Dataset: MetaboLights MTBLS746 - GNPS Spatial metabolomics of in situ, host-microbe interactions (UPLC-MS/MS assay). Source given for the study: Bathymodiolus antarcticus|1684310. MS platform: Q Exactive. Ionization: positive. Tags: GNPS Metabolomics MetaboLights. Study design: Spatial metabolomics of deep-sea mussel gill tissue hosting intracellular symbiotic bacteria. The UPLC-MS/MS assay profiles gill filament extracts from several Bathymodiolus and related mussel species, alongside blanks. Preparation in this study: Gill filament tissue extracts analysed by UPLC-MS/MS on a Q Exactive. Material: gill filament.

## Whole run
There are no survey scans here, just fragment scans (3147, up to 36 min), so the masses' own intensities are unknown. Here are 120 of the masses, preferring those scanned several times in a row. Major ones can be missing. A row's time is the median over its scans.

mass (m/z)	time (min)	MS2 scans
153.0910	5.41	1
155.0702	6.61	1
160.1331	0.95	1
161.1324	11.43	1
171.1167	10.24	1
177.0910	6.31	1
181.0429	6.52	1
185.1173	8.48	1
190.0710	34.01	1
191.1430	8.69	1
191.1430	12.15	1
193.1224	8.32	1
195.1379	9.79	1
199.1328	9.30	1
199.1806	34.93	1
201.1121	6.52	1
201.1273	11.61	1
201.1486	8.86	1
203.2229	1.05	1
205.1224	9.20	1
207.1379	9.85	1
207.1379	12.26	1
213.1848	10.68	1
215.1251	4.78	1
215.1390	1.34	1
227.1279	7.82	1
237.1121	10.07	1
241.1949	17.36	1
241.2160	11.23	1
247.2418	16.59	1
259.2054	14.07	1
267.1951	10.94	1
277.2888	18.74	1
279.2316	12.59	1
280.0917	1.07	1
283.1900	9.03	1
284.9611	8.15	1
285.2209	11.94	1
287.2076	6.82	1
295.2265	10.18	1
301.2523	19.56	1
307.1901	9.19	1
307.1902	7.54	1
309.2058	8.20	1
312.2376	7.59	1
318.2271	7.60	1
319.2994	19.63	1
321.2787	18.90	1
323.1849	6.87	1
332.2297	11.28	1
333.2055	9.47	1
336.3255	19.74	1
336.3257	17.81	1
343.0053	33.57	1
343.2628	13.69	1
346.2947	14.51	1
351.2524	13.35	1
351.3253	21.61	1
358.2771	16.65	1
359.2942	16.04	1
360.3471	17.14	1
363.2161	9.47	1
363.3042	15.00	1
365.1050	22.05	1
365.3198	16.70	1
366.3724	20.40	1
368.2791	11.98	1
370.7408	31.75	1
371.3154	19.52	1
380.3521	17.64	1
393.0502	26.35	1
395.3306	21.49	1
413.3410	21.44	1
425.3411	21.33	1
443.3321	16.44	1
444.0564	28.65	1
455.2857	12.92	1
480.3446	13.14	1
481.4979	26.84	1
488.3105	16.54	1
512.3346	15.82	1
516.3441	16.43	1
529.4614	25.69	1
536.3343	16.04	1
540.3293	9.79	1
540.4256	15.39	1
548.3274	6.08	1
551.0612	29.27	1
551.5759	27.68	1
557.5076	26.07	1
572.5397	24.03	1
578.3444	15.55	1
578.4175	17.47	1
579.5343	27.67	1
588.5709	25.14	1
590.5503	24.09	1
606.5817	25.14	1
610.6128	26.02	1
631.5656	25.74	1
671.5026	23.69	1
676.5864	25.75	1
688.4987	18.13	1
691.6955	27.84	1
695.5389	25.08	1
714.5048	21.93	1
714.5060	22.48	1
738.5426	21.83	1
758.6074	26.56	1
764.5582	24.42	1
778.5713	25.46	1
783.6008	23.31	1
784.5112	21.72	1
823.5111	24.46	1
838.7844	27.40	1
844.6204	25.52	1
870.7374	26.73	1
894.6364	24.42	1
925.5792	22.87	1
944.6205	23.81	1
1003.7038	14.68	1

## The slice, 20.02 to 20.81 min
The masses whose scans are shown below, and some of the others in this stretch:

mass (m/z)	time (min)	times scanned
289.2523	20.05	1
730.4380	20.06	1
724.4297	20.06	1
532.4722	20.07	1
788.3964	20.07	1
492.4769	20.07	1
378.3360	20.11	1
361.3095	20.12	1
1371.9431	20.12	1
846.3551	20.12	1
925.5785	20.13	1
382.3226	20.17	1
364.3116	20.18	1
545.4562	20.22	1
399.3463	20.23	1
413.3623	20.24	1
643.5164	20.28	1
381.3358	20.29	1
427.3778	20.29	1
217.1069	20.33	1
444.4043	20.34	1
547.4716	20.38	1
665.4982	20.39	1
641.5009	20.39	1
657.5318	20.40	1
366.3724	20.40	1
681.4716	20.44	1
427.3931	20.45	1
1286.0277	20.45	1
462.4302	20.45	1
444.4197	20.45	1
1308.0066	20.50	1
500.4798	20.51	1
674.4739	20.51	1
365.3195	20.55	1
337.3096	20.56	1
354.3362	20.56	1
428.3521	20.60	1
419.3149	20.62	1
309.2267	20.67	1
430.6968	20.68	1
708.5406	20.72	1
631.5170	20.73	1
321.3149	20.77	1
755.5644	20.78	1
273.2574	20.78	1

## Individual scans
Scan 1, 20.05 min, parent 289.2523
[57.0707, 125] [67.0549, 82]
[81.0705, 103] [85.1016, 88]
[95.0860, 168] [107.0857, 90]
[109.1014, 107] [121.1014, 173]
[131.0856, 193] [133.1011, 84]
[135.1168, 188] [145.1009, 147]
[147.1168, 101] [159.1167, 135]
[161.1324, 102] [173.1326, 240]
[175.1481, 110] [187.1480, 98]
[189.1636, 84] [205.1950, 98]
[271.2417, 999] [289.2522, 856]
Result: Ion formula C20H33O+; adduct and structure open.
Fragment ions: m/z 289.2522 C20H33O+ precursor | m/z 205.1950 C15H25+ | m/z 189.1636 C14H21+ | m/z 187.1480 C14H19+ | m/z 175.1481 C13H19+ | m/z 173.1326 C13H17+ | m/z 161.1324 C12H17+ | m/z 159.1167 C12H15+ | m/z 147.1168 C11H15+ | m/z 145.1009 C11H13+ | m/z 135.1168 C10H15+ | m/z 133.1011 C10H13+ | m/z 131.0856 C10H11+ | m/z 109.1014 C8H13+ | m/z 107.0857 C8H11+ | m/z 95.0860 C7H11+ | m/z 85.1016 C6H13+ | m/z 81.0705 C6H9+ | m/z 67.0549 C5H7+ | m/z 57.0707 C4H9+

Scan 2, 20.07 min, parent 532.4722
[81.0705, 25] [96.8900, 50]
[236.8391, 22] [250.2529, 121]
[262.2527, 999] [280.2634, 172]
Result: Likely formula C34H61NO3 ([M+H]+, ion C34H62NO3+).
Fragment ions: m/z 280.2634 C18H34NO+ | m/z 262.2527 C18H32N+ | m/z 250.2529 C17H32N+

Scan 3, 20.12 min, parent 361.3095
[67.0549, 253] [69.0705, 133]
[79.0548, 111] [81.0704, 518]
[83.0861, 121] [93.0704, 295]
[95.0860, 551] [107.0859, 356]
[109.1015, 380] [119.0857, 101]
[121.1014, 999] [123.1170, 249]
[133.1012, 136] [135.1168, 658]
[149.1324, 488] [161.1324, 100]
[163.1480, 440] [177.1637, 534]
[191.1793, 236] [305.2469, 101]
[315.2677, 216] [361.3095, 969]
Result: Ion formula C24H41O2+; adduct and structure open.
Fragment ions: m/z 361.3095 C24H41O2+ precursor | m/z 191.1793 C14H23+ | m/z 177.1637 C13H21+ | m/z 163.1480 C12H19+ | m/z 161.1324 C12H17+ | m/z 149.1324 C11H17+ | m/z 135.1168 C10H15+ | m/z 133.1012 C10H13+ | m/z 123.1170 C9H15+ | m/z 119.0857 C9H11+ | m/z 109.1015 C8H13+ | m/z 107.0859 C8H11+ | m/z 95.0860 C7H11+ | m/z 93.0704 C7H9+ | m/z 83.0861 C6H11+ | m/z 81.0704 C6H9+ | m/z 79.0548 C6H7+ | m/z 69.0705 C5H9+ | m/z 67.0549 C5H7+

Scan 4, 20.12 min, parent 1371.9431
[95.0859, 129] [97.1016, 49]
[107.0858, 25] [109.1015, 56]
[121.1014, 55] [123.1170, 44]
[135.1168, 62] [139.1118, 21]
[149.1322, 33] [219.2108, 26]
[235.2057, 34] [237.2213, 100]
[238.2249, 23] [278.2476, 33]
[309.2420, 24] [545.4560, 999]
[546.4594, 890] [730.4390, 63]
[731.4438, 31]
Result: Ion formula C74H137N2O16P2+; adduct and structure open. This ion alone may not settle the call. Some main peaks are unassigned, so the spectrum may be mixed.

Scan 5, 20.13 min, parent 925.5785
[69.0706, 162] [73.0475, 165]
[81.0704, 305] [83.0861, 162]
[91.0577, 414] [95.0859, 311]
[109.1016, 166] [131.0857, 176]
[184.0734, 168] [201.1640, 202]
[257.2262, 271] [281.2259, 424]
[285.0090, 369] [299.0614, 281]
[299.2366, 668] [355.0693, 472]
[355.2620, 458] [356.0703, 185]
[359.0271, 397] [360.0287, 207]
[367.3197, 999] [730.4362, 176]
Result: By mass alone: 131.0857 C10H11+, 109.1016 C8H13+, 95.0859 C7H11+, 83.0861 C6H11+, 81.0704 C6H9+. No formula scored well. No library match.

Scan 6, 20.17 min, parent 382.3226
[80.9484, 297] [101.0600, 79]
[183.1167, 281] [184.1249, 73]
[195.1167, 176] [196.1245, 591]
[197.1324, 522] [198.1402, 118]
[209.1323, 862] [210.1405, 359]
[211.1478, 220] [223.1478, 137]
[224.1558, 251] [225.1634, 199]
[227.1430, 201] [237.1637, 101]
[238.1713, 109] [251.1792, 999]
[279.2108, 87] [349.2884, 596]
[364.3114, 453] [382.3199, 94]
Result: By mass alone: 101.0600 C5H9O2+. No formula scored well. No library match.

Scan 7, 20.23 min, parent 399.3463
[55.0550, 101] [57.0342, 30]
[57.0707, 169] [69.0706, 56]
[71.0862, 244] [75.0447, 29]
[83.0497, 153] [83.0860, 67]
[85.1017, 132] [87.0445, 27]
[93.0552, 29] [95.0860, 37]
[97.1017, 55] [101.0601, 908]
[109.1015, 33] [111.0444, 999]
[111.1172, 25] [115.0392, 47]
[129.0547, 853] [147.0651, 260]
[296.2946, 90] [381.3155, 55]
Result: Likely formula C24H46O4 ([M+H]+, ion C24H47O4+).
Fragment ions: m/z 147.0651 C6H11O4+ | m/z 129.0547 C6H9O3+ | m/z 115.0392 C5H7O3+ | m/z 111.0444 C6H7O2+ | m/z 101.0601 C5H9O2+ | m/z 97.1017 C7H13+ | m/z 85.1017 C6H13+ | m/z 83.0860 C6H11+ | m/z 83.0497 C5H7O+ | m/z 71.0862 C5H11+ | m/z 69.0706 C5H9+ | m/z 57.0707 C4H9+ | m/z 55.0550 C4H7+
Structure candidates for C24H46O4 [M+H]+, most likely first: bis(7-methyloctyl) hexanedioate, CC(C)CCCCCCOC(=O)CCCCC(=O)OCCCCCCC(C)C (0.16) | dinonyl hexanedioate, CCCCCCCCCOC(=O)CCCCC(=O)OCCCCCCCCC (0.03) | something else (0.81)

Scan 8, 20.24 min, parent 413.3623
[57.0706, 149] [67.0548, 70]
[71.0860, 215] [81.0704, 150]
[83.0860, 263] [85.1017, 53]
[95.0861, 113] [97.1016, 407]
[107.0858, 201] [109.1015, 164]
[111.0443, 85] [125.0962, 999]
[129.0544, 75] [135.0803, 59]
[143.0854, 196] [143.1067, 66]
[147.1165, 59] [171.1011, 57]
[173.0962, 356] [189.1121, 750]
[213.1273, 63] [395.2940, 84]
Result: Likely formula C25H48O4 ([M+H]+, ion C25H49O4+). Class: Fatty Acyls.
Fragment ions: m/z 189.1121 C9H17O4+ | m/z 171.1011 C9H15O3+ | m/z 147.1165 C11H15+ | m/z 143.1067 C8H15O2+ | m/z 143.0854 C11H11+ | m/z 135.0803 C9H11O+ | m/z 129.0544 C6H9O3+ | m/z 125.0962 C8H13O+ | m/z 111.0443 C6H7O2+ | m/z 109.1015 C8H13+ | m/z 107.0858 C8H11+ | m/z 97.1016 C7H13+ | m/z 95.0861 C7H11+ | m/z 85.1017 C6H13+ | m/z 83.0860 C6H11+ | m/z 81.0704 C6H9+ | m/z 71.0860 C5H11+ | m/z 67.0548 C5H7+ | m/z 57.0706 C4H9+
Structure candidates for C25H48O4 [M+H]+, most likely first: CCCCCCCCCCCCCCCCOC(=O)CCCCCCCC(=O)O (in silico) (0.06) | 9-(14-methylpentadecoxy)-9-oxononanoic acid, CC(C)CCCCCCCCCCCCCOC(=O)CCCCCCCC(=O)O (0.05) | dioctyl nonanedioate, CCCCCCCCOC(=O)CCCCCCCC(=O)OCCCCCCCC (0.04) | 9-(2-hexyldecoxy)-9-oxononanoic acid, CCCCCCCCC(CCCCCC)COC(=O)CCCCCCCC(=O)O (0.04) | Bis(2-ethylhexyl) nonanedioate, CCCCC(CC)COC(=O)CCCCCCCC(=O)OCC(CC)CCCC (0.03) | something else (0.78)

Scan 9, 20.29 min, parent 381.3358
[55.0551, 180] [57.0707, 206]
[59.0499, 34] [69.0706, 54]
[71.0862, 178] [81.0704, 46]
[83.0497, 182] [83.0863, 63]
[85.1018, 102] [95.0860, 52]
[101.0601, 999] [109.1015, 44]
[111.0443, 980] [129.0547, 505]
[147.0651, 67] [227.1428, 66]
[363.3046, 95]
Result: Ion formula probably C24H45O3+.
Fragment ions: m/z 129.0547 C6H9O3+ | m/z 111.0443 C6H7O2+ | m/z 109.1015 C8H13+ | m/z 101.0601 C5H9O2+ | m/z 95.0860 C7H11+ | m/z 85.1018 C6H13+ | m/z 83.0863 C6H11+ | m/z 83.0497 C5H7O+ | m/z 81.0704 C6H9+ | m/z 71.0862 C5H11+ | m/z 69.0706 C5H9+ | m/z 57.0707 C4H9+ | m/z 55.0551 C4H7+

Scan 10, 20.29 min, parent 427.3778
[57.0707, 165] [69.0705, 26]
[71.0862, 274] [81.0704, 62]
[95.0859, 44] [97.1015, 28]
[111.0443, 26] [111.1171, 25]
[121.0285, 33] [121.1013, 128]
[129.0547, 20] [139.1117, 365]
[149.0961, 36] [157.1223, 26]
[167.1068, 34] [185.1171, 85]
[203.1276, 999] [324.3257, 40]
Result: Likely formula C26H50O4 ([M+H]+, ion C26H51O4+). Class: Fatty Acyls.
Fragment ions: m/z 203.1276 C10H19O4+ | m/z 185.1171 C10H17O3+ | m/z 139.1117 C9H15O+ | m/z 95.0859 C7H11+ | m/z 81.0704 C6H9+ | m/z 71.0862 C5H11+ | m/z 57.0707 C4H9+
Structure candidates for C26H50O4 [M+H]+, most likely first: bis (2ethylhexyl) sebacate, CCCCC(CC)COC(=O)CCCCCCCCC(=O)OCC(CC)CCCC (0.11) | Dioctyl sebacate, CCCCCCCCOC(=O)CCCCCCCCC(=O)OCCCCCCCC (0.08) | something else (0.81)

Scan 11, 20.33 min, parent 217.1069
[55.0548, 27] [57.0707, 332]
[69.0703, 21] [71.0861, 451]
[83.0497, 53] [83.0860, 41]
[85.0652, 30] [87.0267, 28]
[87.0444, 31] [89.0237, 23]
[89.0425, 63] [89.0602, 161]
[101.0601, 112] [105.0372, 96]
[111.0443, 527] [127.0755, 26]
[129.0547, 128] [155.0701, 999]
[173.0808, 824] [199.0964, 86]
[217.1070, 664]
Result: Ion formula C10H17O5+; adduct and structure open.
Fragment ions: m/z 217.1070 C10H17O5+ precursor | m/z 199.0964 C10H15O4+ | m/z 173.0808 C8H13O4+ | m/z 155.0701 C8H11O3+ | m/z 129.0547 C6H9O3+ | m/z 111.0443 C6H7O2+ | m/z 101.0601 C5H9O2+ | m/z 89.0602 C4H9O2+ | m/z 83.0860 C6H11+ | m/z 83.0497 C5H7O+ | m/z 71.0861 C5H11+ | m/z 57.0707 C4H9+

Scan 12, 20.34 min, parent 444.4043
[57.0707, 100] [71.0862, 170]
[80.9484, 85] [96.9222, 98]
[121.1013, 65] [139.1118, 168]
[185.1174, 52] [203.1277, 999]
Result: Appears at about the same time as scan 10, and together they fit one molecule, C26H50O4, as [M+H]+ there and [M+NH4]+ here. That would make the ion C26H54NO4+.
Fragment ions: m/z 203.1277 C10H19O4+ | m/z 185.1174 C10H17O3+ | m/z 139.1118 C9H15O+ | m/z 71.0862 C5H11+ | m/z 57.0707 C4H9+
Structure candidates for C26H50O4 [M+NH4]+, most likely first: Dioctyl sebacate, CCCCCCCCOC(=O)CCCCCCCCC(=O)OCCCCCCCC (0.13) | bis(2,2,4-trimethylpentyl) decanedioate, CC(C)CC(C)(C)COC(=O)CCCCCCCCC(=O)OCC(C)(C)CC(C)C (0.07) | bis(6-methylheptyl) decanedioate, CC(C)CCCCCOC(=O)CCCCCCCCC(=O)OCCCCCC(C)C (0.06) | bis (2ethylhexyl) sebacate, CCCCC(CC)COC(=O)CCCCCCCCC(=O)OCC(CC)CCCC (0.06) | bis(2-propylpentyl) decanedioate, CCCC(CCC)COC(=O)CCCCCCCCC(=O)OCC(CCC)CCC (0.03) | something else (0.65)

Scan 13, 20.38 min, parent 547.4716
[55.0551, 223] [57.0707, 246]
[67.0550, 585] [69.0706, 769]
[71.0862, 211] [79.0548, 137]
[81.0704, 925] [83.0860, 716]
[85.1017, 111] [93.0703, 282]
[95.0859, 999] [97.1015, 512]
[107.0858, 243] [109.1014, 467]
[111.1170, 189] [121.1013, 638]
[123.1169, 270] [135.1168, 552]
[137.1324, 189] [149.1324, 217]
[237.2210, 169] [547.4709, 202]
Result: Likely formula C35H64O5 ([M+H-H2O]+, ion C35H63O4+). Class: Glycerolipids.
Fragment ions: m/z 547.4709 C35H63O4+ precursor | m/z 237.2210 C16H29O+ | m/z 149.1324 C11H17+ | m/z 137.1324 C10H17+ | m/z 135.1168 C10H15+ | m/z 123.1169 C9H15+ | m/z 111.1170 C8H15+ | m/z 109.1014 C8H13+ | m/z 107.0858 C8H11+ | m/z 97.1015 C7H13+ | m/z 95.0859 C7H11+ | m/z 93.0703 C7H9+ | m/z 85.1017 C6H13+ | m/z 83.0860 C6H11+ | m/z 81.0704 C6H9+ | m/z 79.0548 C6H7+ | m/z 71.0862 C5H11+ | m/z 69.0706 C5H9+ | m/z 67.0550 C5H7+ | m/z 57.0707 C4H9+ | m/z 55.0551 C4H7+

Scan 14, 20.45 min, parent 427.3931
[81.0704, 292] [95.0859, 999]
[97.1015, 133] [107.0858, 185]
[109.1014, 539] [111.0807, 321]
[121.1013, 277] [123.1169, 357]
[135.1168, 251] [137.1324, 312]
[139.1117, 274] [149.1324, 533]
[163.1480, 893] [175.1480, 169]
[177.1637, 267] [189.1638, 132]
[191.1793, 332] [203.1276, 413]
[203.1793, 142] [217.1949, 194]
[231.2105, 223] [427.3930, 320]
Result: Ion formula C30H51O+; adduct and structure open. Class: Prenol lipids.
Fragment ions: m/z 427.3930 C30H51O+ precursor | m/z 231.2105 C17H27+ | m/z 217.1949 C16H25+ | m/z 203.1793 C15H23+ | m/z 191.1793 C14H23+ | m/z 189.1638 C14H21+ | m/z 177.1637 C13H21+ | m/z 175.1480 C13H19+ | m/z 163.1480 C12H19+ | m/z 149.1324 C11H17+ | m/z 139.1117 C9H15O+ | m/z 137.1324 C10H17+ | m/z 135.1168 C10H15+ | m/z 123.1169 C9H15+ | m/z 111.0807 C7H11O+ | m/z 109.1014 C8H13+ | m/z 107.0858 C8H11+ | m/z 97.1015 C7H13+ | m/z 95.0859 C7H11+ | m/z 81.0704 C6H9+

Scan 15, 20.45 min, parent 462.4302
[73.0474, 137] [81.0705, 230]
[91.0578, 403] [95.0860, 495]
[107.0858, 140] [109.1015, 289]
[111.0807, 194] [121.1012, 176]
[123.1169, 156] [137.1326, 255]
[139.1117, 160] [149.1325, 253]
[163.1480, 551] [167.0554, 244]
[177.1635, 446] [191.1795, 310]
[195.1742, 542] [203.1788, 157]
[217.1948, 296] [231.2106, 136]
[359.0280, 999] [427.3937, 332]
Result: Likely formula C30H52O2 ([M+NH4]+, ion C30H56NO2+).
Fragment ions: m/z 427.3937 C30H51O+ | m/z 231.2106 C17H27+ | m/z 217.1948 C16H25+ | m/z 195.1742 C13H23O+ | m/z 191.1795 C14H23+ | m/z 177.1635 C13H21+ | m/z 163.1480 C12H19+ | m/z 149.1325 C11H17+ | m/z 139.1117 C9H15O+ | m/z 137.1326 C10H17+ | m/z 123.1169 C9H15+ | m/z 111.0807 C7H11O+ | m/z 109.1015 C8H13+ | m/z 107.0858 C8H11+ | m/z 95.0860 C7H11+ | m/z 81.0705 C6H9+

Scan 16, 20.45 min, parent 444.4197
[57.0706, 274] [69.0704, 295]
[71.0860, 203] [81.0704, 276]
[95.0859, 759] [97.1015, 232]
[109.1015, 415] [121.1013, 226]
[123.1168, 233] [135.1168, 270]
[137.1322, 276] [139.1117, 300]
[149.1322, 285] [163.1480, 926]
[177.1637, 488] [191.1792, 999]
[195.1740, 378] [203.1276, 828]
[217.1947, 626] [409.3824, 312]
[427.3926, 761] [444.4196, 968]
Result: Ion formula C30H54NO+; adduct and structure open.
Fragment ions: m/z 444.4196 C30H54NO+ precursor | m/z 217.1947 C16H25+ | m/z 195.1740 C13H23O+ | m/z 191.1792 C14H23+ | m/z 177.1637 C13H21+ | m/z 163.1480 C12H19+ | m/z 149.1322 C11H17+ | m/z 139.1117 C9H15O+ | m/z 137.1322 C10H17+ | m/z 135.1168 C10H15+ | m/z 123.1168 C9H15+ | m/z 109.1015 C8H13+ | m/z 97.1015 C7H13+ | m/z 95.0859 C7H11+ | m/z 81.0704 C6H9+ | m/z 71.0860 C5H11+ | m/z 69.0704 C5H9+ | m/z 57.0706 C4H9+
Structure candidates, most likely first: Friedelin, CC1C(=O)CCC2C1(C)CCC1C2(C)CCC2(C)C3CC(C)(C)CCC3(C)CCC12C as [M+NH4]+ (0.41) | CC(C)=CCCC(C)(O)C1CCC2(C)C1CCC1C3(C)CCC(N)C(C)(C)C3CCC12C as [M+H]+ (0.03) | something else (0.56)

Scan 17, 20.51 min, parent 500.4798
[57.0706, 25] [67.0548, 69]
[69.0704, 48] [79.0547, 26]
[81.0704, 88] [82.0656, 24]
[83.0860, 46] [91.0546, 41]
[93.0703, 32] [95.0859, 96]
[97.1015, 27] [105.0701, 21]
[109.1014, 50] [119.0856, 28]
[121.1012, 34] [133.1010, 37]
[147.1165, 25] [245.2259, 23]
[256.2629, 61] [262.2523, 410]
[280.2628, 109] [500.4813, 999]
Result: Ion formula C34H62NO+; adduct and structure open.

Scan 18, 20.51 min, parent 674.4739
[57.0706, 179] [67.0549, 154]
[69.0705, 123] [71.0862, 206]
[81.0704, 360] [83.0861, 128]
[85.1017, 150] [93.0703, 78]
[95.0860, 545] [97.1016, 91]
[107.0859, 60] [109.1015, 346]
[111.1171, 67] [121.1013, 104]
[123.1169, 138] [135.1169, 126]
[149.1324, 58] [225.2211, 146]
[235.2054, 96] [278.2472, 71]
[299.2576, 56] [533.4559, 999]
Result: [M+H]+ of PE 31:2, C36H68NO8P (rule-based lipid annotation).
Fragment ions: m/z 235.2054 C16H27O+ | m/z 225.2211 C15H29O+ | m/z 149.1324 C11H17+ | m/z 135.1169 C10H15+ | m/z 123.1169 C9H15+ | m/z 111.1171 C8H15+ | m/z 109.1015 C8H13+ | m/z 107.0859 C8H11+ | m/z 97.1016 C7H13+ | m/z 95.0860 C7H11+ | m/z 93.0703 C7H9+ | m/z 85.1017 C6H13+ | m/z 83.0861 C6H11+ | m/z 81.0704 C6H9+ | m/z 71.0862 C5H11+ | m/z 69.0705 C5H9+ | m/z 67.0549 C5H7+ | m/z 57.0706 C4H9+

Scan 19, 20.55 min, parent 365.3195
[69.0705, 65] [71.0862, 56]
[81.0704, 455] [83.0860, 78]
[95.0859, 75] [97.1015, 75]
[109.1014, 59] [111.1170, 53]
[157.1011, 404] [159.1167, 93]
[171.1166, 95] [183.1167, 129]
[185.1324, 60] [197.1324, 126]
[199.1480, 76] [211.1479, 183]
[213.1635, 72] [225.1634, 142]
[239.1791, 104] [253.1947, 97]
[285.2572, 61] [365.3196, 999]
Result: Ion formula C27H41+; adduct and structure open. Class: Steroids and steroid derivatives.
Fragment ions: m/z 365.3196 C27H41+ precursor | m/z 253.1947 C19H25+ | m/z 239.1791 C18H23+ | m/z 225.1634 C17H21+ | m/z 213.1635 C16H21+ | m/z 211.1479 C16H19+ | m/z 199.1480 C15H19+ | m/z 197.1324 C15H17+ | m/z 185.1324 C14H17+ | m/z 183.1167 C14H15+ | m/z 171.1166 C13H15+ | m/z 159.1167 C12H15+ | m/z 157.1011 C12H13+ | m/z 111.1170 C8H15+ | m/z 109.1014 C8H13+ | m/z 97.1015 C7H13+ | m/z 95.0859 C7H11+ | m/z 83.0860 C6H11+ | m/z 81.0704 C6H9+ | m/z 71.0862 C5H11+ | m/z 69.0705 C5H9+

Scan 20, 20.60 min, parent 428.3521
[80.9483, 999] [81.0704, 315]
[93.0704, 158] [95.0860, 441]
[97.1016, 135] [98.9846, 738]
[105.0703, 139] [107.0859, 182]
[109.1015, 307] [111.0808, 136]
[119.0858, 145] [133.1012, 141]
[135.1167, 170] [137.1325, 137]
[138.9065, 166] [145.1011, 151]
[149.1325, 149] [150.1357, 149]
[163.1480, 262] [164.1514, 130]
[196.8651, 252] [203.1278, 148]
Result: Ion formula probably C28H46NO2+.
Fragment ions: m/z 163.1480 C12H19+ | m/z 149.1325 C11H17+ | m/z 145.1011 C11H13+ | m/z 137.1325 C10H17+ | m/z 135.1167 C10H15+ | m/z 133.1012 C10H13+ | m/z 119.0858 C9H11+ | m/z 111.0808 C7H11O+ | m/z 109.1015 C8H13+ | m/z 107.0859 C8H11+ | m/z 105.0703 C8H9+ | m/z 97.1016 C7H13+ | m/z 95.0860 C7H11+ | m/z 93.0704 C7H9+ | m/z 81.0704 C6H9+

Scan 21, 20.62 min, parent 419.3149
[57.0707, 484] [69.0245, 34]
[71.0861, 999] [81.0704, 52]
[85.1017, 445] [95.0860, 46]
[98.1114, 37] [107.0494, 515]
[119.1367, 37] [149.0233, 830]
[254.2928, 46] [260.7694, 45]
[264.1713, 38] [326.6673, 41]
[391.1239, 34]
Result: Likely formula C26H42O4 ([M+H]+, ion C26H43O4+).
Fragment ions: m/z 149.0233 C8H5O3+ | m/z 107.0494 C7H7O+ | m/z 95.0860 C7H11+ | m/z 85.1017 C6H13+ | m/z 81.0704 C6H9+ | m/z 71.0861 C5H11+ | m/z 57.0707 C4H9+

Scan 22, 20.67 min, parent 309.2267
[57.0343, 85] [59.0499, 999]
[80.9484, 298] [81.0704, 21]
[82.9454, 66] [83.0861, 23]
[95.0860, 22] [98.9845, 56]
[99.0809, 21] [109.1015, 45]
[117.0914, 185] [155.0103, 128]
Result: Likely formula C15H32O6 ([M+H]+, ion C15H33O6+). Class: Organooxygen compounds.
Fragment ions: m/z 117.0914 C6H13O2+ | m/z 109.1015 C8H13+ | m/z 59.0499 C3H7O+ | m/z 57.0343 C3H5O+

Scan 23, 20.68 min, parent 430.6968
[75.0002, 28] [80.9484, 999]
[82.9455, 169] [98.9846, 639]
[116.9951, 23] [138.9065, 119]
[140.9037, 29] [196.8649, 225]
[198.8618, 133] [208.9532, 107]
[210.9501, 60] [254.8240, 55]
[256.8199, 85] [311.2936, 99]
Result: Reads as inorganic or metal-containing ion.

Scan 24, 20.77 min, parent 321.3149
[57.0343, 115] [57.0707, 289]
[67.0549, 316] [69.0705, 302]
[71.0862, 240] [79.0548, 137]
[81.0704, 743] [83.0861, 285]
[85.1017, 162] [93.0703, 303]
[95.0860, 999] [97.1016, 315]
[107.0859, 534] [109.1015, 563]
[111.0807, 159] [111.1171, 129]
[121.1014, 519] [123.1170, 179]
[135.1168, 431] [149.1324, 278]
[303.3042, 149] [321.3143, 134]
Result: Ion formula C22H41O+; adduct and structure open.
Fragment ions: m/z 321.3143 C22H41O+ precursor | m/z 149.1324 C11H17+ | m/z 135.1168 C10H15+ | m/z 123.1170 C9H15+ | m/z 111.1171 C8H15+ | m/z 111.0807 C7H11O+ | m/z 109.1015 C8H13+ | m/z 107.0859 C8H11+ | m/z 97.1016 C7H13+ | m/z 95.0860 C7H11+ | m/z 93.0703 C7H9+ | m/z 85.1017 C6H13+ | m/z 83.0861 C6H11+ | m/z 81.0704 C6H9+ | m/z 79.0548 C6H7+ | m/z 71.0862 C5H11+ | m/z 69.0705 C5H9+ | m/z 67.0549 C5H7+ | m/z 57.0707 C4H9+ | m/z 57.0343 C3H5O+

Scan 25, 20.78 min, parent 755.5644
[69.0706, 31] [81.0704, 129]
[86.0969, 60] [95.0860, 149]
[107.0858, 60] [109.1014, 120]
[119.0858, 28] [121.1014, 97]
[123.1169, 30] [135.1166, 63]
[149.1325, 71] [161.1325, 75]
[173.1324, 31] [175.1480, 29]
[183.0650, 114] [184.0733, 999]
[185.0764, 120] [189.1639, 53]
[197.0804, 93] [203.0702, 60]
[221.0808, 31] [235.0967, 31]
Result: By mass alone: 161.1325 C12H17+, 149.1325 C11H17+, 109.1014 C8H13+, 107.0858 C8H11+, 95.0860 C7H11+, 86.0969 C5H12N+, 81.0704 C6H9+. No formula scored well. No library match.

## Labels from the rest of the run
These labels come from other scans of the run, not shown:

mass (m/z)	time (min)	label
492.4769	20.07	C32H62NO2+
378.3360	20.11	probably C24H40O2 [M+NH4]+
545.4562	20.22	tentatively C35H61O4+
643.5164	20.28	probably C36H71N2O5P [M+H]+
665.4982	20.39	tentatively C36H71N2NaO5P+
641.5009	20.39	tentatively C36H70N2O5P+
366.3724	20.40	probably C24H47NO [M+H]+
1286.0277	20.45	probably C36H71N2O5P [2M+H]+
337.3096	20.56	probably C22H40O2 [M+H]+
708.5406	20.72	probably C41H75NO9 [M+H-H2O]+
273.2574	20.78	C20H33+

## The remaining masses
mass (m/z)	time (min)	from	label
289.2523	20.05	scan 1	C20H33O+
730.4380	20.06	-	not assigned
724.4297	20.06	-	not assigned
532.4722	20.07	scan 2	probably C34H61NO3 [M+H]+
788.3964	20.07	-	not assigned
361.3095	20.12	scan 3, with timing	probably [M+H]+ of the molecule that gives 378.3360 (C24H40O2)
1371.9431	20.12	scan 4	probably C74H137N2O16P2+ (the spectrum may be mixed)
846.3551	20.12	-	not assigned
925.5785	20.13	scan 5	not assigned
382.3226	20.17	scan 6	not assigned
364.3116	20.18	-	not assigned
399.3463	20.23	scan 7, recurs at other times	probably C24H46O4 [M+H]+ (perhaps background, or a peak's tail)
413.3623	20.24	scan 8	probably C25H48O4 [M+H]+
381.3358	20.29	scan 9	tentatively C24H45O3+
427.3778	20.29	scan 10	probably C26H50O4 [M+H]+
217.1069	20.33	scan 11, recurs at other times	C10H17O5+ (perhaps background, or a peak's tail)
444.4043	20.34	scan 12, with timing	probably [M+NH4]+ of the molecule that gives 427.3778 (C26H50O4)
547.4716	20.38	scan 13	probably C35H64O5 [M+H-H2O]+
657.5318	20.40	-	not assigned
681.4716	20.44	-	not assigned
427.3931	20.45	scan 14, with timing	probably [M+H-H2O]+ of the molecule that gives 462.4302 (C30H52O2)
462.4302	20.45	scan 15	probably C30H52O2 [M+NH4]+
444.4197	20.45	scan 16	C30H54NO+
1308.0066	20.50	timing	probably [2M+Na]+ of the molecule that gives 1286.0277 (C36H71N2O5P)
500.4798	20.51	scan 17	probably C34H62NO+
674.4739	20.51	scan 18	PE 31:2, C36H68NO8P [M+H]+
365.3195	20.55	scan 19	C27H41+
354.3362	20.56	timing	probably [M+NH4]+ of the molecule that gives 337.3096 (C22H40O2)
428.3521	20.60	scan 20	tentatively C28H46NO2+
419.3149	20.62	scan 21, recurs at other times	probably C26H42O4 [M+H]+ (perhaps background, or a peak's tail)
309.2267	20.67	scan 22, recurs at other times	probably C15H32O6 [M+H]+ (perhaps background, or a peak's tail)
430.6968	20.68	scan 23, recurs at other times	probably an inorganic or metal-containing ion (perhaps background, or a peak's tail)
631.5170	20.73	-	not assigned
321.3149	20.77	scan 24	C22H41O+
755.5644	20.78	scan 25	not assigned

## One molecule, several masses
- At 20.11 min, 2 masses probably come from one molecule, C24H40O2: 378.3360 [M+NH4]+ and 361.3095 [M+H]+.
- At 20.29 min, 2 masses probably come from one molecule, C26H50O4: 427.3778 [M+H]+ and 444.4043 [M+NH4]+.
- At 20.45 min, 2 masses probably come from one molecule, C36H71N2O5P: 1286.0277 [2M+H]+ and 1308.0066 [2M+Na]+.
- At 20.45 min, 2 masses probably come from one molecule, C30H52O2: 462.4302 [M+NH4]+ and 427.3931 [M+H-H2O]+.
- At 20.56 min, 2 masses probably come from one molecule, C22H40O2: 337.3096 [M+H]+ and 354.3362 [M+NH4]+.